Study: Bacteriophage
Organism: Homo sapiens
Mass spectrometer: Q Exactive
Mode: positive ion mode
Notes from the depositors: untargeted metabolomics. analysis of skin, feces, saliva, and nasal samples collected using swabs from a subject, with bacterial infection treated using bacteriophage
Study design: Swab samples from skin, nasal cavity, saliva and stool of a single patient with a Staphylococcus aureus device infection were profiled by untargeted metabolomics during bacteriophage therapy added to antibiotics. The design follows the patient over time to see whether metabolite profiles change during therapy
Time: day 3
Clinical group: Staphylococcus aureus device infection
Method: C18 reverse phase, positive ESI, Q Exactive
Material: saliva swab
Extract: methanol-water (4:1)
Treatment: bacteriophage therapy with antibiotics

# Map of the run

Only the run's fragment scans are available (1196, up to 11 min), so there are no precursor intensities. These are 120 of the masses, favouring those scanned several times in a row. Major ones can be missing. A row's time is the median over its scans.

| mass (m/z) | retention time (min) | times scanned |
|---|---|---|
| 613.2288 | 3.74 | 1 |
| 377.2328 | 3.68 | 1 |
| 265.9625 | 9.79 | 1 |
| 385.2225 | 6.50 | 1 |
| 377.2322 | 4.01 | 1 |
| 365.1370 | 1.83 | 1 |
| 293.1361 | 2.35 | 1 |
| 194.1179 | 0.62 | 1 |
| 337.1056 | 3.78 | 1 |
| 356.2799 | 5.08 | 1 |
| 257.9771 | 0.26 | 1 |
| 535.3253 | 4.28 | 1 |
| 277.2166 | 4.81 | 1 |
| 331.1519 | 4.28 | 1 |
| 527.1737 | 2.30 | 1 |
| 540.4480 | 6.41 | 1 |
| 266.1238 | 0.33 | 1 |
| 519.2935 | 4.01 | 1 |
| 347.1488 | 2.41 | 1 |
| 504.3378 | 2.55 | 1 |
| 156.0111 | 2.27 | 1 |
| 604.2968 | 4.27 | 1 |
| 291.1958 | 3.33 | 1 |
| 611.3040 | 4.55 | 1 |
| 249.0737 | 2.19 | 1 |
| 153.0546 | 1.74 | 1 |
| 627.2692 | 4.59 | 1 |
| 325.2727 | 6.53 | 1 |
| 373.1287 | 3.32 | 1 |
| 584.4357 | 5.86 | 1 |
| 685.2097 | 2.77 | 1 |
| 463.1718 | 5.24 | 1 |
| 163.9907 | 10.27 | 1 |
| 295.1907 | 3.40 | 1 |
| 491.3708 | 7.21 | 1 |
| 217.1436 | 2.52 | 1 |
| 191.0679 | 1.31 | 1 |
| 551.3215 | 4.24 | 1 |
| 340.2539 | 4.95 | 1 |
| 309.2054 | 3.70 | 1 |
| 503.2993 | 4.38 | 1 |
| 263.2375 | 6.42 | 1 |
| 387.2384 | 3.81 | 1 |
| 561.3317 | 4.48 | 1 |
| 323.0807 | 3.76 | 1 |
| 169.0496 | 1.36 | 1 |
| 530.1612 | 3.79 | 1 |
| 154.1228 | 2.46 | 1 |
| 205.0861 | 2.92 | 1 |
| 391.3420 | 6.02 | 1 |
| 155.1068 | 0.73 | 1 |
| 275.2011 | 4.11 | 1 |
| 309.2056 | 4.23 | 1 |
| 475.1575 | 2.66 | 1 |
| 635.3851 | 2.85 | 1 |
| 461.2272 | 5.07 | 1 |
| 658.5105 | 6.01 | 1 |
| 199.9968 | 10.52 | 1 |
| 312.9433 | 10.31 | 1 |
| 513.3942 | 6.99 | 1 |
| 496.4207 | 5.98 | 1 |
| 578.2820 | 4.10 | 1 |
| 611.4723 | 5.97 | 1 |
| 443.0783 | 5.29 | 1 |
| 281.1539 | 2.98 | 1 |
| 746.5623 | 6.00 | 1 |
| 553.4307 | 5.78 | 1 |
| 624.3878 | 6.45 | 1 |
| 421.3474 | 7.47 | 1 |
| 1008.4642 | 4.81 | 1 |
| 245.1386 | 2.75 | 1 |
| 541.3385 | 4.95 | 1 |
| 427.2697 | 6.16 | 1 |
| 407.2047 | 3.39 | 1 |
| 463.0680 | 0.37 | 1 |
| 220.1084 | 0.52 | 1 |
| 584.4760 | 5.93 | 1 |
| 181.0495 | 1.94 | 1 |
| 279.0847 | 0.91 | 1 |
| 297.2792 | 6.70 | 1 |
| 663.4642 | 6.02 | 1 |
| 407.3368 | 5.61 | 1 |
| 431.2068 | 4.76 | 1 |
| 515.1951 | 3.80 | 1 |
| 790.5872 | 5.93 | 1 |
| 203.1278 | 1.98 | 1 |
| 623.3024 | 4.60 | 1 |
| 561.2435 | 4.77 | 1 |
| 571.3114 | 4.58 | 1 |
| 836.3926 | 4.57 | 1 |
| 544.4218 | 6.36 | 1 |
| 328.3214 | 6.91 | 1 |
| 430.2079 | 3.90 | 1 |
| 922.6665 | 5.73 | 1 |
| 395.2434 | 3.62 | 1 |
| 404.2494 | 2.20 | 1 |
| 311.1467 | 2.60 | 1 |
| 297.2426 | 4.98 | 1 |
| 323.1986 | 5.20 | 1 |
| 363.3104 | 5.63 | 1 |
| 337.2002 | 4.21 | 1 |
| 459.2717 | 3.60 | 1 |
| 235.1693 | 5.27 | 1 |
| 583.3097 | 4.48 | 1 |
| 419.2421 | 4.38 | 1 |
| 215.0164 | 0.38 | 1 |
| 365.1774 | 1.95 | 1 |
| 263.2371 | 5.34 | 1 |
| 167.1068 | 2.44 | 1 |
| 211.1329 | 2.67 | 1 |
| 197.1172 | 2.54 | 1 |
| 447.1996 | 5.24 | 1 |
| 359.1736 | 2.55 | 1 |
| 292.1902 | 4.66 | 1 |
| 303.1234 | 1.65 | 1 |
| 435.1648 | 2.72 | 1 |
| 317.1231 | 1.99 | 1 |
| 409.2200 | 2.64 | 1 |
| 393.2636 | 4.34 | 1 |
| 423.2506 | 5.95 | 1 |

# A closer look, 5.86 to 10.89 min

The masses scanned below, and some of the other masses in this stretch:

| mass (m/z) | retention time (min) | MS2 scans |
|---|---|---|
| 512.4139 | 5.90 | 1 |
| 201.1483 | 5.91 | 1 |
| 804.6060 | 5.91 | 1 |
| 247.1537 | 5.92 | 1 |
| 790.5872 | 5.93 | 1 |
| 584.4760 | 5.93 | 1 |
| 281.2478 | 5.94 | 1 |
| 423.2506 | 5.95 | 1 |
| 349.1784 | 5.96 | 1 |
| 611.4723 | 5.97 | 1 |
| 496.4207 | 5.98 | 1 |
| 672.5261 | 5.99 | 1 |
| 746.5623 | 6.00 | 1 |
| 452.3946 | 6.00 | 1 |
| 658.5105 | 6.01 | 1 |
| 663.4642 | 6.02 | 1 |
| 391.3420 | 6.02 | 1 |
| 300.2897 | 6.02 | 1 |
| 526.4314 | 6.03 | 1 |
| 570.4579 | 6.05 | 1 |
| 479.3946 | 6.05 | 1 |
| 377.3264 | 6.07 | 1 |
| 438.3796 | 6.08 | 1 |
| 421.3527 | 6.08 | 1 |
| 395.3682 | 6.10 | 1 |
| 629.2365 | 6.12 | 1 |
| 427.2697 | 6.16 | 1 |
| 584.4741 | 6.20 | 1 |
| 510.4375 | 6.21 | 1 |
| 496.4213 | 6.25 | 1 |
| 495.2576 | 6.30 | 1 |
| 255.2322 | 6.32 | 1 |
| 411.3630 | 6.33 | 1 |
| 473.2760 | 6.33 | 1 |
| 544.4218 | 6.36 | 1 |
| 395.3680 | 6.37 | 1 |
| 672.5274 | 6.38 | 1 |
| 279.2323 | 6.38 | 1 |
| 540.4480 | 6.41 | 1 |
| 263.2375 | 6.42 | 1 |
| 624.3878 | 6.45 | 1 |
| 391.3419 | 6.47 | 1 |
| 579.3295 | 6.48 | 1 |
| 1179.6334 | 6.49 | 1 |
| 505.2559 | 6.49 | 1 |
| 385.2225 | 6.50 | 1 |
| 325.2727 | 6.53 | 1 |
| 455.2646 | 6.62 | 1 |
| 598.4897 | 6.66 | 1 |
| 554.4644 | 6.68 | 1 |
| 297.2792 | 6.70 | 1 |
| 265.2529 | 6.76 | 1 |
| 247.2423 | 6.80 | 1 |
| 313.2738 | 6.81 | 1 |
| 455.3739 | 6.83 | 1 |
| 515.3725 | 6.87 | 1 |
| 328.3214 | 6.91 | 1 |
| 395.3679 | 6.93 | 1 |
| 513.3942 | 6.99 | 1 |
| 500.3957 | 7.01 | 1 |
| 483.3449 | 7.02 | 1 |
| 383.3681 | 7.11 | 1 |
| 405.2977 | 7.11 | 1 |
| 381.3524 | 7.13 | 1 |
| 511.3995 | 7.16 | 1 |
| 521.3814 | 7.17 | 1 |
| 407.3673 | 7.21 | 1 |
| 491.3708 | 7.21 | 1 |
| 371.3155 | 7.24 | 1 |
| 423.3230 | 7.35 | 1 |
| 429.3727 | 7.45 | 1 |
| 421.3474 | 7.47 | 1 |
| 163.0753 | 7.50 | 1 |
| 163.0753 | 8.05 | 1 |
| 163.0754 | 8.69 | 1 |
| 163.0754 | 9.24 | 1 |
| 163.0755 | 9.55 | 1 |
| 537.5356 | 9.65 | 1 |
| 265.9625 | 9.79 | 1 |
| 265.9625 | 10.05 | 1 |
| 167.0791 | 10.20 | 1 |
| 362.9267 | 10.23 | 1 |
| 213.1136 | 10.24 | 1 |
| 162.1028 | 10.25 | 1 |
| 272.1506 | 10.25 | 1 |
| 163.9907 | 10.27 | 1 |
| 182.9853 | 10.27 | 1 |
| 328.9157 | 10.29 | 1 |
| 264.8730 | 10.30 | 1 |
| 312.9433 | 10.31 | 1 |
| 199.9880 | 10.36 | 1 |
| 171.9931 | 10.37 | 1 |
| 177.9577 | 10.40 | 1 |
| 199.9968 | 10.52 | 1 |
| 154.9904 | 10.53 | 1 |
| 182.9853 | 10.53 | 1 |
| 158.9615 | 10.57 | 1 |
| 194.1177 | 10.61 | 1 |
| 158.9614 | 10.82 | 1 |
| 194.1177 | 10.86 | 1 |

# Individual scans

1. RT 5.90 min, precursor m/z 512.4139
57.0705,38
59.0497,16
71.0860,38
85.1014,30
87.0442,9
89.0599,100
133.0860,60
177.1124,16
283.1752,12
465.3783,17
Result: [M+NH4]+ of C26H54O8; a weak lead is Dodecylheptaglycol, CCCCCCCCCCCCOCCOCCOCCOCCOCCOCCOCCO or something close to it. (p = 0.52). Likely class: Organooxygen compounds.
Fragment ions:
465.3783 C25H53O7+ loss of CH5NO
283.1752 C12H27O7+
177.1124 C8H17O4+
133.0860 C6H13O3+
89.0599 C4H9O2+
87.0442 C4H7O2+
85.1014 C6H13+
71.0860 C5H11+
59.0497 C3H7O+
57.0705 C4H9+

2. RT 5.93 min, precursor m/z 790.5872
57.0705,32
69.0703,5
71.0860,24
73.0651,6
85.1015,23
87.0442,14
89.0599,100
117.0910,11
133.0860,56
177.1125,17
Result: Likely formula C39H80O14 ([M+NH4]+, ion C39H84NO14+). (p = 0.88).
Fragment ions:
177.1125 C8H17O4+
133.0860 C6H13O3+
117.0910 C6H13O2+
89.0599 C4H9O2+
87.0442 C4H7O2+
85.1015 C6H13+
73.0651 C4H9O+
71.0860 C5H11+
69.0703 C5H9+
57.0705 C4H9+
Candidates for C39H80O14 [M+NH4]+, with the chance of each:
CCCCCCCCCCCCCOCCOCCOCCOCCOCCOCCOCCOCCOCCOCCOCCOCCOCCO 26%
CC(C)CCCCCCCCCCOCCOCCOCCOCCOCCOCCOCCOCCOCCOCCOCCOCCOCCO 5%
none of these 69%

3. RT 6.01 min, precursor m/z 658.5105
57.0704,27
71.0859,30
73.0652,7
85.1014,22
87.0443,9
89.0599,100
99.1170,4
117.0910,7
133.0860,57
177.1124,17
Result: [M+NH4]+ of C33H68O11; a weak lead is C13-Alcohol-10-ethoxylate, CCCCCCCCCCCCCOCCOCCOCCOCCOCCOCCOCCOCCOCCOCCO or something close to it. (p = 0.53). Likely class: Organooxygen compounds.
Fragment ions:
177.1124 C8H17O4+
133.0860 C6H13O3+
117.0910 C6H13O2+
99.1170 C7H15+
89.0599 C4H9O2+
87.0443 C4H7O2+
85.1014 C6H13+
73.0652 C4H9O+
71.0859 C5H11+
57.0704 C4H9+
Candidates for C33H68O11 [M+NH4]+, with the chance of each:
C13-Alcohol-10-ethoxylate, CCCCCCCCCCCCCOCCOCCOCCOCCOCCOCCOCCOCCOCCOCCO 38%
CC(C)CCCCCCCCCCOCCOCCOCCOCCOCCOCCOCCOCCOCCOCCO 4%
none of these 58%

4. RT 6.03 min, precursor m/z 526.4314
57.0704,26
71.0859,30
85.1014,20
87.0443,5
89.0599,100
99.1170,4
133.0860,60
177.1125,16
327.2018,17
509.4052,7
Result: [M+NH4]+ of C27H56O8; a weak lead is CCCCCCCCCCCCCOCCOCCOCCOCCOCCOCCOCCO or something close to it. (p = 0.69).
Fragment ions:
509.4052 C27H57O8+ loss of NH3
327.2018 C14H31O8+ loss of C13H29N
99.1170 C7H15+
87.0443 C4H7O2+
85.1014 C6H13+
71.0859 C5H11+
57.0704 C4H9+

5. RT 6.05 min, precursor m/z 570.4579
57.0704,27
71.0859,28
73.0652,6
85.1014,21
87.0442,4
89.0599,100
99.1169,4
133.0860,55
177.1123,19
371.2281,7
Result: [M+NH4]+ of C29H60O9; a weak lead is CCCCCCCCCCCCCOCCOCCOCCOCCOCCOCCOCCOCCO or something close to it. (p = 0.52).
Fragment ions:
371.2281 C16H35O9+ loss of C13H29N
177.1123 C8H17O4+
133.0860 C6H13O3+
99.1169 C7H15+
89.0599 C4H9O2+
87.0442 C4H7O2+
85.1014 C6H13+
73.0652 C4H9O+
71.0859 C5H11+
57.0704 C4H9+
Candidates for C29H60O9 [M+NH4]+, with the chance of each:
CCCCCCCCCCCCCOCCOCCOCCOCCOCCOCCOCCOCCO 41%
CC(C)CCCCCCCCCCOCCOCCOCCOCCOCCOCCOCCOCCO 10%
none of these 49%

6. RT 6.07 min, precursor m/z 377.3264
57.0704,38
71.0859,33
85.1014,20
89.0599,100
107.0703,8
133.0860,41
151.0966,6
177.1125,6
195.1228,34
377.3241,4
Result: [M+H]+ of C21H44O5; a weak lead is 2-[2-[2-(2-tridecoxyethoxy)ethoxy]ethoxy]ethanol, CCCCCCCCCCCCCOCCOCCOCCOCCO or something close to it. (p = 0.58). Likely class: Organooxygen compounds.
Fragment ions:
377.3241 C21H45O5+ precursor
195.1228 C8H19O5+ loss of C13H26
151.0966 C6H15O4+
107.0703 C4H11O3+
85.1014 C6H13+
71.0859 C5H11+
57.0704 C4H9+

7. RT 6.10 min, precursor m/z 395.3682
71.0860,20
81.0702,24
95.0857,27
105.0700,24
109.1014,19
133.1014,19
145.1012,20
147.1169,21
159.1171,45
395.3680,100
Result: Likely formula C29H50O2 ([M+H-2H2O]+, ion C29H47+). (p = 0.86).
Fragment ions:
395.3680 C29H47+ precursor
159.1171 C12H15+
147.1169 C11H15+
145.1012 C11H13+
133.1014 C10H13+
109.1014 C8H13+
105.0700 C8H9+
95.0857 C7H11+
81.0702 C6H9+
71.0860 C5H11+

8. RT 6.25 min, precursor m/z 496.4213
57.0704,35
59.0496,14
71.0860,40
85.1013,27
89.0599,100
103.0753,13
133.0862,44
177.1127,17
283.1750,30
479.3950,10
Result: [M+NH4]+ of C26H54O7; a weak lead is 3,6,9,12,15,18-Hexaoxadotriacontan-1-ol, CCCCCCCCCCCCCCOCCOCCOCCOCCOCCOCCO or something close to it. (p = 0.57). Likely class: Organooxygen compounds.
Fragment ions:
479.3950 C26H55O7+ loss of NH3
283.1750 C12H27O7+
103.0753 C5H11O2+
85.1013 C6H13+
71.0860 C5H11+
59.0496 C3H7O+
57.0704 C4H9+

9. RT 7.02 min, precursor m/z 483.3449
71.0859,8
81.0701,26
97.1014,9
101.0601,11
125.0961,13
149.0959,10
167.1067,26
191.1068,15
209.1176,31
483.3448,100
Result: Ion formula probably C29H48NaO4+. Another ion of the same compound would help confirm this. (p = 0.69).
Fragment ions:
483.3448 C29H48NaO4+ precursor
209.1176 C12H17O3+
191.1068 C12H15O2+
167.1067 C10H15O2+
149.0959 C10H13O+
125.0961 C8H13O+
101.0601 C5H9O2+
97.1014 C7H13+
81.0701 C6H9+
71.0859 C5H11+

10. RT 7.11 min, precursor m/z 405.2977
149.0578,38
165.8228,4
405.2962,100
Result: Ion formula probably C23H42NaO4+. A better scan would help confirm this. (p = 0.77).
Fragment ions:
405.2962 C23H42NaO4+ precursor
149.0578 C7H10NaO2+

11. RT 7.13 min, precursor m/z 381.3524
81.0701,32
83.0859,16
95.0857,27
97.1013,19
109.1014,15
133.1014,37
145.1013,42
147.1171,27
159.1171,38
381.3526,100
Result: Likely formula C28H48O2 ([M+H-2H2O]+, ion C28H45+). (p = 0.83).
Fragment ions:
381.3526 C28H45+ precursor
159.1171 C12H15+
147.1171 C11H15+
145.1013 C11H13+
133.1014 C10H13+
109.1014 C8H13+
97.1013 C7H13+
95.0857 C7H11+
83.0859 C6H11+
81.0701 C6H9+

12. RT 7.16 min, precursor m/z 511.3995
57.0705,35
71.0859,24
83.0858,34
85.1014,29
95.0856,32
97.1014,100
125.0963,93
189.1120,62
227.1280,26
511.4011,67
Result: Ion formula probably C30H55O6+. (p = 0.81).
Fragment ions:
511.4011 C30H55O6+ precursor
227.1280 C12H19O4+
189.1120 C9H17O4+
125.0963 C8H13O+
97.1014 C7H13+
95.0856 C7H11+
85.1014 C6H13+
83.0858 C6H11+
71.0859 C5H11+
57.0705 C4H9+

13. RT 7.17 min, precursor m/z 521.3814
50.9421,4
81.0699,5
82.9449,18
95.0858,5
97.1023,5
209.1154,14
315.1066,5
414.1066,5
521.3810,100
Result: By mass alone: 95.0858 C7H11+, 81.0699 C6H9+.

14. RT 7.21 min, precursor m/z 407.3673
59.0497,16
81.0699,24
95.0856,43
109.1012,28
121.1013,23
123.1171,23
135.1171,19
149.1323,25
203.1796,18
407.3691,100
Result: Ion formula probably C30H47+. (p = 0.72).
Fragment ions:
407.3691 C30H47+ precursor
203.1796 C15H23+
149.1323 C11H17+
135.1171 C10H15+
123.1171 C9H15+
121.1013 C9H13+
109.1012 C8H13+
95.0856 C7H11+
81.0699 C6H9+

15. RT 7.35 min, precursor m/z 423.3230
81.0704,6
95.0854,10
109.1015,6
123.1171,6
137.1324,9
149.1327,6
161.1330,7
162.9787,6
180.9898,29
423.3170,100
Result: By mass alone: 161.1330 C12H17+, 149.1327 C11H17+, 137.1324 C10H17+, 123.1171 C9H15+, 109.1015 C8H13+, 95.0854 C7H11+, 81.0704 C6H9+.

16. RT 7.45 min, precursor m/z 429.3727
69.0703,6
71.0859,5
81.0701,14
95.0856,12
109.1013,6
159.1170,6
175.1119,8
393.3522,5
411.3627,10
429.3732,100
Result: [M+H]+ of C29H48O2; a weak lead is CCC(CCC(C)C1CCC2C3C(=O)C=C4CC(O)CCC4(C)C3CCC12C)C(C)C or something close to it. (p = 0.51).
Fragment ions:
429.3732 C29H49O2+ precursor
411.3627 C29H47O+ loss of H2O
393.3522 C29H45+ loss of 2 H2O
175.1119 C12H15O+
159.1170 C12H15+
109.1013 C8H13+
95.0856 C7H11+
81.0701 C6H9+
71.0859 C5H11+
69.0703 C5H9+
Candidates for C29H48O2 [M+H]+, with the chance of each:
CCC(CCC(C)C1CCC2C3C(=O)C=C4CC(O)CCC4(C)C3CCC12C)C(C)C 29%
Stigmastane-3,6-dione, CCC(CCC(C)C1CCC2C3CC(=O)C4CC(=O)CCC4(C)C3CCC12C)C(C)C 8%
CCC(CCC(C)C1CCC2C3C(C=O)=C4CC(O)CCC4(C)C3CCC12C)C(C)C 4%
CCC(CCC(C)C1CCC2C3C(=O)C(=O)C4CCCCC4(C)C3CCC12C)C(C)C 3%
none of these 56%

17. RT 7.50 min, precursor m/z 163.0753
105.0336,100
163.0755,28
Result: Likely formula C10H10O2 ([M+H]+, ion C10H11O2+). (p = 0.87).
Fragment ions:
163.0755 C10H11O2+ precursor
105.0336 C7H5O+ loss of C3H6O
Candidates for C10H10O2 [M+H]+, with the chance of each:
Allyl benzoate, C=CCOC(=O)c1ccccc1 37%
Benzoylacetone, CC(=O)CC(=O)c1ccccc1 25%
1-(7-methoxycyclohepta-1,3,4,6-tetraen-1-yl)ethanone, COC1=CC=C=CC=C1C(C)=O 12%
none of these 26%

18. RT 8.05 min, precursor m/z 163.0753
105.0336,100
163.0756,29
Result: Likely formula C10H10O2 ([M+H]+, ion C10H11O2+). A better scan would help confirm this. (p = 0.90).
Fragment ions:
163.0756 C10H11O2+ precursor
105.0336 C7H5O+ loss of C3H6O
Candidates for C10H10O2 [M+H]+, with the chance of each:
Benzoylacetone, CC(=O)CC(=O)c1ccccc1 36%
Allyl benzoate, C=CCOC(=O)c1ccccc1 14%
1-(7-methoxycyclohepta-1,3,4,6-tetraen-1-yl)ethanone, COC1=CC=C=CC=C1C(C)=O 7%
none of these 43%

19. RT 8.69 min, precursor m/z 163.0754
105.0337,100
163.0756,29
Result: Likely formula C10H10O2 ([M+H]+, ion C10H11O2+). (p = 0.90).
Fragment ions:
163.0756 C10H11O2+ precursor
105.0337 C7H5O+ loss of C3H6O

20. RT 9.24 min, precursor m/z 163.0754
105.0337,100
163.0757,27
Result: Likely formula C10H10O2 ([M+H]+, ion C10H11O2+). (p = 0.89).
Fragment ions:
163.0757 C10H11O2+ precursor
105.0337 C7H5O+ loss of C3H6O

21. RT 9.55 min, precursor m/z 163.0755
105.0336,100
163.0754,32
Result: Likely formula C10H10O2 ([M+H]+, ion C10H11O2+). (p = 0.89).
Fragment ions:
163.0754 C10H11O2+ precursor
105.0336 C7H5O+ loss of C3H6O
Candidates for C10H10O2 [M+H]+, with the chance of each:
Allyl benzoate, C=CCOC(=O)c1ccccc1 34%
Benzoylacetone, CC(=O)CC(=O)c1ccccc1 8%
none of these 58%

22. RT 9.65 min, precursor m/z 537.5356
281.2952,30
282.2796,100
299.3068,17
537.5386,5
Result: [M+H]+ of C34H68N2O2; probably N-[2-(hexadecanoylamino)ethyl]hexadecanamide, CCCCCCCCCCCCCCCC(=O)NCCNC(=O)CCCCCCCCCCCCCCC or a near isomer. (p = 0.72).
Fragment ions:
537.5386 C34H69N2O2+ precursor
299.3068 C18H39N2O+
282.2796 C18H36NO+
281.2952 C18H37N2+

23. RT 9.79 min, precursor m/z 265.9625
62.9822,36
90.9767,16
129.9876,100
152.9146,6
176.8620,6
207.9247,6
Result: Likely inorganic or metal-containing ion. (p = 0.80)

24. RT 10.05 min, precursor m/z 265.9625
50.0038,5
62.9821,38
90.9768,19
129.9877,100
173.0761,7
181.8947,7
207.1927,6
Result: Likely inorganic or metal-containing ion. (p = 0.80)

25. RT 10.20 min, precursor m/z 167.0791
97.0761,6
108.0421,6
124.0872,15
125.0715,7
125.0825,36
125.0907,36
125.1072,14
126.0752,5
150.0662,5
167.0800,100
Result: By mass alone: 125.0825 C5H9N4+, 125.0715 C6H9N2O+, 97.0761 C5H9N2+.

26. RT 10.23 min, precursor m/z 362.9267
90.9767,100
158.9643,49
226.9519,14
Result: Likely salt cluster ion. (p = 0.94)

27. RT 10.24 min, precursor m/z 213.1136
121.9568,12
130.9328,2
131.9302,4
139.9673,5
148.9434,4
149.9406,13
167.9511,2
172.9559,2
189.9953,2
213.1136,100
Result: Likely inorganic or metal-containing ion. (p = 0.80)

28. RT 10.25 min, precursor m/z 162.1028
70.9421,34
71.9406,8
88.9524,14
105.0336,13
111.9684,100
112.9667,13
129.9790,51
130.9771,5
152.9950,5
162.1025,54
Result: Ion formula probably C9H12N3+. Much of the strong signal is not assigned to this ion.

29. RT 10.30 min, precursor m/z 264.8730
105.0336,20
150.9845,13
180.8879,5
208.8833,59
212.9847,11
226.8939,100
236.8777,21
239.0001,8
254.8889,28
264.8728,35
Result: Likely inorganic or metal-containing ion. (p = 0.80)

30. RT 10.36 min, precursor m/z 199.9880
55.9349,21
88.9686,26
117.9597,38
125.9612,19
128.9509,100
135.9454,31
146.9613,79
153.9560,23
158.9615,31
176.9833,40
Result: Likely inorganic or metal-containing ion. (p = 0.80)

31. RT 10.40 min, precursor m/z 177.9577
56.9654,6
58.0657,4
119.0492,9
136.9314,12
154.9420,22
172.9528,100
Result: Likely inorganic or metal-containing ion. (p = 0.80)

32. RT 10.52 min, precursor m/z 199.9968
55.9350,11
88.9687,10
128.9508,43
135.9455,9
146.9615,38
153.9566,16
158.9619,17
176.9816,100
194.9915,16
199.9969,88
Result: Likely inorganic or metal-containing ion. (p = 0.80)

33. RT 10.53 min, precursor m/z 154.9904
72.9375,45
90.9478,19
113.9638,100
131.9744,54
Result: Likely inorganic or metal-containing ion. (p = 0.80)

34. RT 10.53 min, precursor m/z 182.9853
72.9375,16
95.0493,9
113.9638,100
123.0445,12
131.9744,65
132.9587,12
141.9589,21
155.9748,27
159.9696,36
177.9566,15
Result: Likely iron adduct ion: FeC5H7N2O2+. (p = 0.91)

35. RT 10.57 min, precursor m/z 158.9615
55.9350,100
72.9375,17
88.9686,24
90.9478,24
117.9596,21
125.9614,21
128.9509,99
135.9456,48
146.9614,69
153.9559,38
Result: Likely salt cluster ion. (p = 0.80)

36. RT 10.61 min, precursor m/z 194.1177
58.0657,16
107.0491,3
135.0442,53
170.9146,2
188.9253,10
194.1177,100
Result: [M]+ of C11H16NO2; a weak lead is (4-carboxyphenyl)methyl-trimethylazanium, C[N+](C)(C)Cc1ccc(C(=O)O)cc1 or something close to it. (p = 0.52).
Fragment ions:
194.1177 C11H16NO2+ precursor
135.0442 C8H7O2+ loss of C3H9N
107.0491 C7H7O+ loss of C4H9NO
58.0657 C3H8N+ loss of C8H8O2
Candidates for C11H16NO2 [M]+, with the chance of each:
(4-carboxyphenyl)methyl-trimethylazanium, C[N+](C)(C)Cc1ccc(C(=O)O)cc1 34%
(3-carboxyphenyl)methyl-trimethylazanium, C[N+](C)(C)Cc1cccc(C(=O)O)c1 6%
none of these 60%

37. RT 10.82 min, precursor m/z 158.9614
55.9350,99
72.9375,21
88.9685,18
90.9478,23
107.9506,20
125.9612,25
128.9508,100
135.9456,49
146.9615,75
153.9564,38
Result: Likely salt cluster ion. (p = 0.80)

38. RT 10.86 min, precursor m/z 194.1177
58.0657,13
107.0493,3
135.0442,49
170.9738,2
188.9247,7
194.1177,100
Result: [M]+ of C11H16NO2; a weak lead is (4-carboxyphenyl)methyl-trimethylazanium, C[N+](C)(C)Cc1ccc(C(=O)O)cc1 or something close to it. (p = 0.52).
Fragment ions:
194.1177 C11H16NO2+ precursor
135.0442 C8H7O2+ loss of C3H9N
107.0493 C7H7O+ loss of C4H9NO
58.0657 C3H8N+ loss of C8H8O2
Candidates for C11H16NO2 [M]+, with the chance of each:
(4-carboxyphenyl)methyl-trimethylazanium, C[N+](C)(C)Cc1ccc(C(=O)O)cc1 35%
(3-carboxyphenyl)methyl-trimethylazanium, C[N+](C)(C)Cc1cccc(C(=O)O)c1 6%
none of these 59%

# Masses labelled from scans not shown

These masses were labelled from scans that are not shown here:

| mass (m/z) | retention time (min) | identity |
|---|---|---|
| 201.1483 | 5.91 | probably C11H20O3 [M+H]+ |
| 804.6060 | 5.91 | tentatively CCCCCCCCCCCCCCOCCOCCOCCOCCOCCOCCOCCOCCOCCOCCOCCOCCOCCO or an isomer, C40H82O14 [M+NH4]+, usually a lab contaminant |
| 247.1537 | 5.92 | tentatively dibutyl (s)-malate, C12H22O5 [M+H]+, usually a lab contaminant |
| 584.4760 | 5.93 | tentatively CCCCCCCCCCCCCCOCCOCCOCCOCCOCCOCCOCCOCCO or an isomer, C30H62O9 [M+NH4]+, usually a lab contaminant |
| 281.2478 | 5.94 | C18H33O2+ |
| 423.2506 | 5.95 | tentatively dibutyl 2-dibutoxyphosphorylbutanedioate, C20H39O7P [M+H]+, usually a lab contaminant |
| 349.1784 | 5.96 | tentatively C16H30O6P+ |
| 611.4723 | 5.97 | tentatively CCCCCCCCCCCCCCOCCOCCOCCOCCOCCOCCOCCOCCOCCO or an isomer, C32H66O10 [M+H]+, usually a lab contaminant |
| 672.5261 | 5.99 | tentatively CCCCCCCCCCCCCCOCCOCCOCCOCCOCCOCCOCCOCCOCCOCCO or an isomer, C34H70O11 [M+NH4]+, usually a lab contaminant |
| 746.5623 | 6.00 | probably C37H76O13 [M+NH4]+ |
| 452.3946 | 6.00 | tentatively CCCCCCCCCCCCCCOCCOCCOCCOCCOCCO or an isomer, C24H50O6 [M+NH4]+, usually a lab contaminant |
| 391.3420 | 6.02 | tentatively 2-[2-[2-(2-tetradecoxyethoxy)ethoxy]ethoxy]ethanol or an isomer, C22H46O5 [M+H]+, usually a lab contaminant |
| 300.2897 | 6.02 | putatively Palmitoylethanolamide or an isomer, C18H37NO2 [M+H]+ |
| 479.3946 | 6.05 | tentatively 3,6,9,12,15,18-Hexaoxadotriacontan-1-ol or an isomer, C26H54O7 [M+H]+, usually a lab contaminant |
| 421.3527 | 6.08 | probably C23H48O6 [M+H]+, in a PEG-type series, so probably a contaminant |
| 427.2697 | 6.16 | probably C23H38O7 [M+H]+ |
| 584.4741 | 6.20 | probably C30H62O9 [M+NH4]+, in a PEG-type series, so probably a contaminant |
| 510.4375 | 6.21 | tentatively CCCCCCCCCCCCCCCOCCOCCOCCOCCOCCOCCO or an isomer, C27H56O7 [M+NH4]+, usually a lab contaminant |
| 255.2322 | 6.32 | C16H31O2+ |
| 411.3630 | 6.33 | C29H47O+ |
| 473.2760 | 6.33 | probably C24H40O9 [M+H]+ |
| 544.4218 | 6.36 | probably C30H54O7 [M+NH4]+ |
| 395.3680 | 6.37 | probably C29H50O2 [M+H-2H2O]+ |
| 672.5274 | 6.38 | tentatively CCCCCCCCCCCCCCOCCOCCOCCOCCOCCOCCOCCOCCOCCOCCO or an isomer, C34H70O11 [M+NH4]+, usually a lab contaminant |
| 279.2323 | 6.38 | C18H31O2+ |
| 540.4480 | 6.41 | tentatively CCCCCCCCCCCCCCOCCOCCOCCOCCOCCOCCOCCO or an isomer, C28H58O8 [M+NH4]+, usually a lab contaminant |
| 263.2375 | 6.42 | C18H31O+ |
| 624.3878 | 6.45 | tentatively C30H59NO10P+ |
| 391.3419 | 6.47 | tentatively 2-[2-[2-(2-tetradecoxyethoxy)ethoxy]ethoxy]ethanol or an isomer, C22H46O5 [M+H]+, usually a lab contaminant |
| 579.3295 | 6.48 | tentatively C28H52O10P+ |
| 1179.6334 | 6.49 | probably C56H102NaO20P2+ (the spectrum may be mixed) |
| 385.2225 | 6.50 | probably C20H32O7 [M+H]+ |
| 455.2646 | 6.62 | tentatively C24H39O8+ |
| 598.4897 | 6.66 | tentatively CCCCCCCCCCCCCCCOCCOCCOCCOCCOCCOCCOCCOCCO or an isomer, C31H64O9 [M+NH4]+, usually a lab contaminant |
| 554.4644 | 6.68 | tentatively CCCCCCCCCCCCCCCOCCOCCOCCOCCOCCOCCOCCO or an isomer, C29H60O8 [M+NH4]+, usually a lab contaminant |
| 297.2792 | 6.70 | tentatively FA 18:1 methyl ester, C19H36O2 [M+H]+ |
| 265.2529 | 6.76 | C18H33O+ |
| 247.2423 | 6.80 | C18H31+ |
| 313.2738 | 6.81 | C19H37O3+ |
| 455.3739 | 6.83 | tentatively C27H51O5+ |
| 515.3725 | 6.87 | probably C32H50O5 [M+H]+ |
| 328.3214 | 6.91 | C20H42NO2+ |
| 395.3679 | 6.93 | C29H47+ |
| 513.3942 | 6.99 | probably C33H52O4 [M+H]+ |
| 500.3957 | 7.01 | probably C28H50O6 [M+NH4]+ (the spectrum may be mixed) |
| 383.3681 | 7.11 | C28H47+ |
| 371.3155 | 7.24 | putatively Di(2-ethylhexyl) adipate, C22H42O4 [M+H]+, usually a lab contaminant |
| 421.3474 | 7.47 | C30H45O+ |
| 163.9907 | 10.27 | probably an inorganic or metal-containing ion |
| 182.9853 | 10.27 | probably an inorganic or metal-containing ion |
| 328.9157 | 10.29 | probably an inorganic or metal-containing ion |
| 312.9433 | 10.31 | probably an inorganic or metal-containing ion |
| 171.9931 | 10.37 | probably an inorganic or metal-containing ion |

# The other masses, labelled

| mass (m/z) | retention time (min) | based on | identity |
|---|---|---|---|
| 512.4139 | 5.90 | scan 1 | tentatively Dodecylheptaglycol or an isomer, C26H54O8 [M+NH4]+, usually a lab contaminant |
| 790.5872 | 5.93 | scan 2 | probably C39H80O14 [M+NH4]+ |
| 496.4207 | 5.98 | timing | probably [M+NH4]+ of the molecule that gives 479.3946 (tentatively 3,6,9,12,15,18-Hexaoxadotriacontan-1-ol or an isomer), usually a lab contaminant |
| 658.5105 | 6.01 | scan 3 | tentatively C13-Alcohol-10-ethoxylate or an isomer, C33H68O11 [M+NH4]+, usually a lab contaminant |
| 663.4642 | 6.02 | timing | probably [M+Na]+ of the molecule that gives 658.5105 (tentatively C13-Alcohol-10-ethoxylate or an isomer), usually a lab contaminant |
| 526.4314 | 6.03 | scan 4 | tentatively CCCCCCCCCCCCCOCCOCCOCCOCCOCCOCCOCCO or an isomer, C27H56O8 [M+NH4]+, usually a lab contaminant |
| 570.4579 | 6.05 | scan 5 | tentatively CCCCCCCCCCCCCOCCOCCOCCOCCOCCOCCOCCOCCO or an isomer, C29H60O9 [M+NH4]+, usually a lab contaminant |
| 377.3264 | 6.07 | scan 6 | tentatively 2-[2-[2-(2-tridecoxyethoxy)ethoxy]ethoxy]ethanol or an isomer, C21H44O5 [M+H]+, usually a lab contaminant |
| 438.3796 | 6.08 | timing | probably [M+NH4]+ of the molecule that gives 421.3527 (C23H48O6), in a PEG-type series, so probably a contaminant |
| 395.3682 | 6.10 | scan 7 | probably C29H50O2 [M+H-2H2O]+ |
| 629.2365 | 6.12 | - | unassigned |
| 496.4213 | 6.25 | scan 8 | tentatively 3,6,9,12,15,18-Hexaoxadotriacontan-1-ol or an isomer, C26H54O7 [M+NH4]+, usually a lab contaminant |
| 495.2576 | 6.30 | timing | probably [M+Na]+ of the molecule that gives 473.2760 (C24H40O9) |
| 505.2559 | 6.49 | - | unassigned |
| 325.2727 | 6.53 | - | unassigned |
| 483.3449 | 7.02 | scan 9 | tentatively C29H48NaO4+ |
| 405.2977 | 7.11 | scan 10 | tentatively C23H42NaO4+ |
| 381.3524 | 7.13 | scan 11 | probably C28H48O2 [M+H-2H2O]+ |
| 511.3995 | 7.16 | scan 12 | tentatively C30H55O6+ |
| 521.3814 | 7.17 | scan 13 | unassigned |
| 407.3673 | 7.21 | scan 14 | tentatively C30H47+ |
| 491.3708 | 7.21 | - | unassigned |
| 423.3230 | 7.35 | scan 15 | unassigned |
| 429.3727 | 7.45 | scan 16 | tentatively CCC(CCC(C)C1CCC2C3C(=O)C=C4CC(O)CCC4(C)C3CCC12C)C(C)C or an isomer, C29H48O2 [M+H]+ |
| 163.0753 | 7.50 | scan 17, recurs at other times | probably C10H10O2 [M+H]+ (perhaps background, or a peak's tail) |
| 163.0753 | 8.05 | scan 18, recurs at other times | probably C10H10O2 [M+H]+ (perhaps background, or a peak's tail) |
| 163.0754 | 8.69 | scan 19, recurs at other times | probably C10H10O2 [M+H]+ (perhaps background, or a peak's tail) |
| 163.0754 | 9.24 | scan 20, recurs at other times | probably C10H10O2 [M+H]+ (perhaps background, or a peak's tail) |
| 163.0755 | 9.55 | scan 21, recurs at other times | probably C10H10O2 [M+H]+ (perhaps background, or a peak's tail) |
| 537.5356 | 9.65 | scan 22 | likely N-[2-(hexadecanoylamino)ethyl]hexadecanamide or an isomer, C34H68N2O2 [M+H]+, usually a lab contaminant |
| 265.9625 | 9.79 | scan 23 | probably an inorganic or metal-containing ion |
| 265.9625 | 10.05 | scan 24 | probably an inorganic or metal-containing ion |
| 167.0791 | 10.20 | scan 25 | unassigned |
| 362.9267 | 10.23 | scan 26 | probably a salt cluster ion |
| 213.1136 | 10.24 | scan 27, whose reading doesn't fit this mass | unassigned |
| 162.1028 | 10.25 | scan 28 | tentatively C9H12N3+ (the spectrum may be mixed) |
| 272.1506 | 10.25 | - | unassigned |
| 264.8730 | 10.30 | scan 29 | probably an inorganic or metal-containing ion |
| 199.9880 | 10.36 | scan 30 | probably an inorganic or metal-containing ion |
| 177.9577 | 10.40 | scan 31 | probably an inorganic or metal-containing ion |
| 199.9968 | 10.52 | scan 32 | probably an inorganic or metal-containing ion |
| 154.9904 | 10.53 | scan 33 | probably an inorganic or metal-containing ion |
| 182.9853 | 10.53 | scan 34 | probably an iron adduct ion |
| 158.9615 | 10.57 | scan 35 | probably a salt cluster ion |
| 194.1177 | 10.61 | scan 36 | tentatively (4-carboxyphenyl)methyl-trimethylazanium or an isomer, C11H16NO2 [M]+, usually a lab contaminant |
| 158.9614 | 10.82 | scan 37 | probably a salt cluster ion |
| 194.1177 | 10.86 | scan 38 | tentatively (4-carboxyphenyl)methyl-trimethylazanium or an isomer, C11H16NO2 [M]+, usually a lab contaminant |

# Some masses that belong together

- At 6.01 min, 2 masses probably come from one molecule, tentatively C13-Alcohol-10-ethoxylate or an isomer (C33H68O11), usually a lab contaminant: 658.5105 [M+NH4]+ and 663.4642 [M+Na]+.
- At 6.05 min, 2 masses probably come from one molecule, tentatively 3,6,9,12,15,18-Hexaoxadotriacontan-1-ol or an isomer (C26H54O7), usually a lab contaminant: 479.3946 [M+H]+ and 496.4207 [M+NH4]+.
- At 6.08 min, 2 masses probably come from one molecule, C23H48O6, in a PEG-type series, so probably a contaminant: 421.3527 [M+H]+ and 438.3796 [M+NH4]+.
- At 6.33 min, 2 masses probably come from one molecule, C24H40O9: 473.2760 [M+H]+ and 495.2576 [M+Na]+.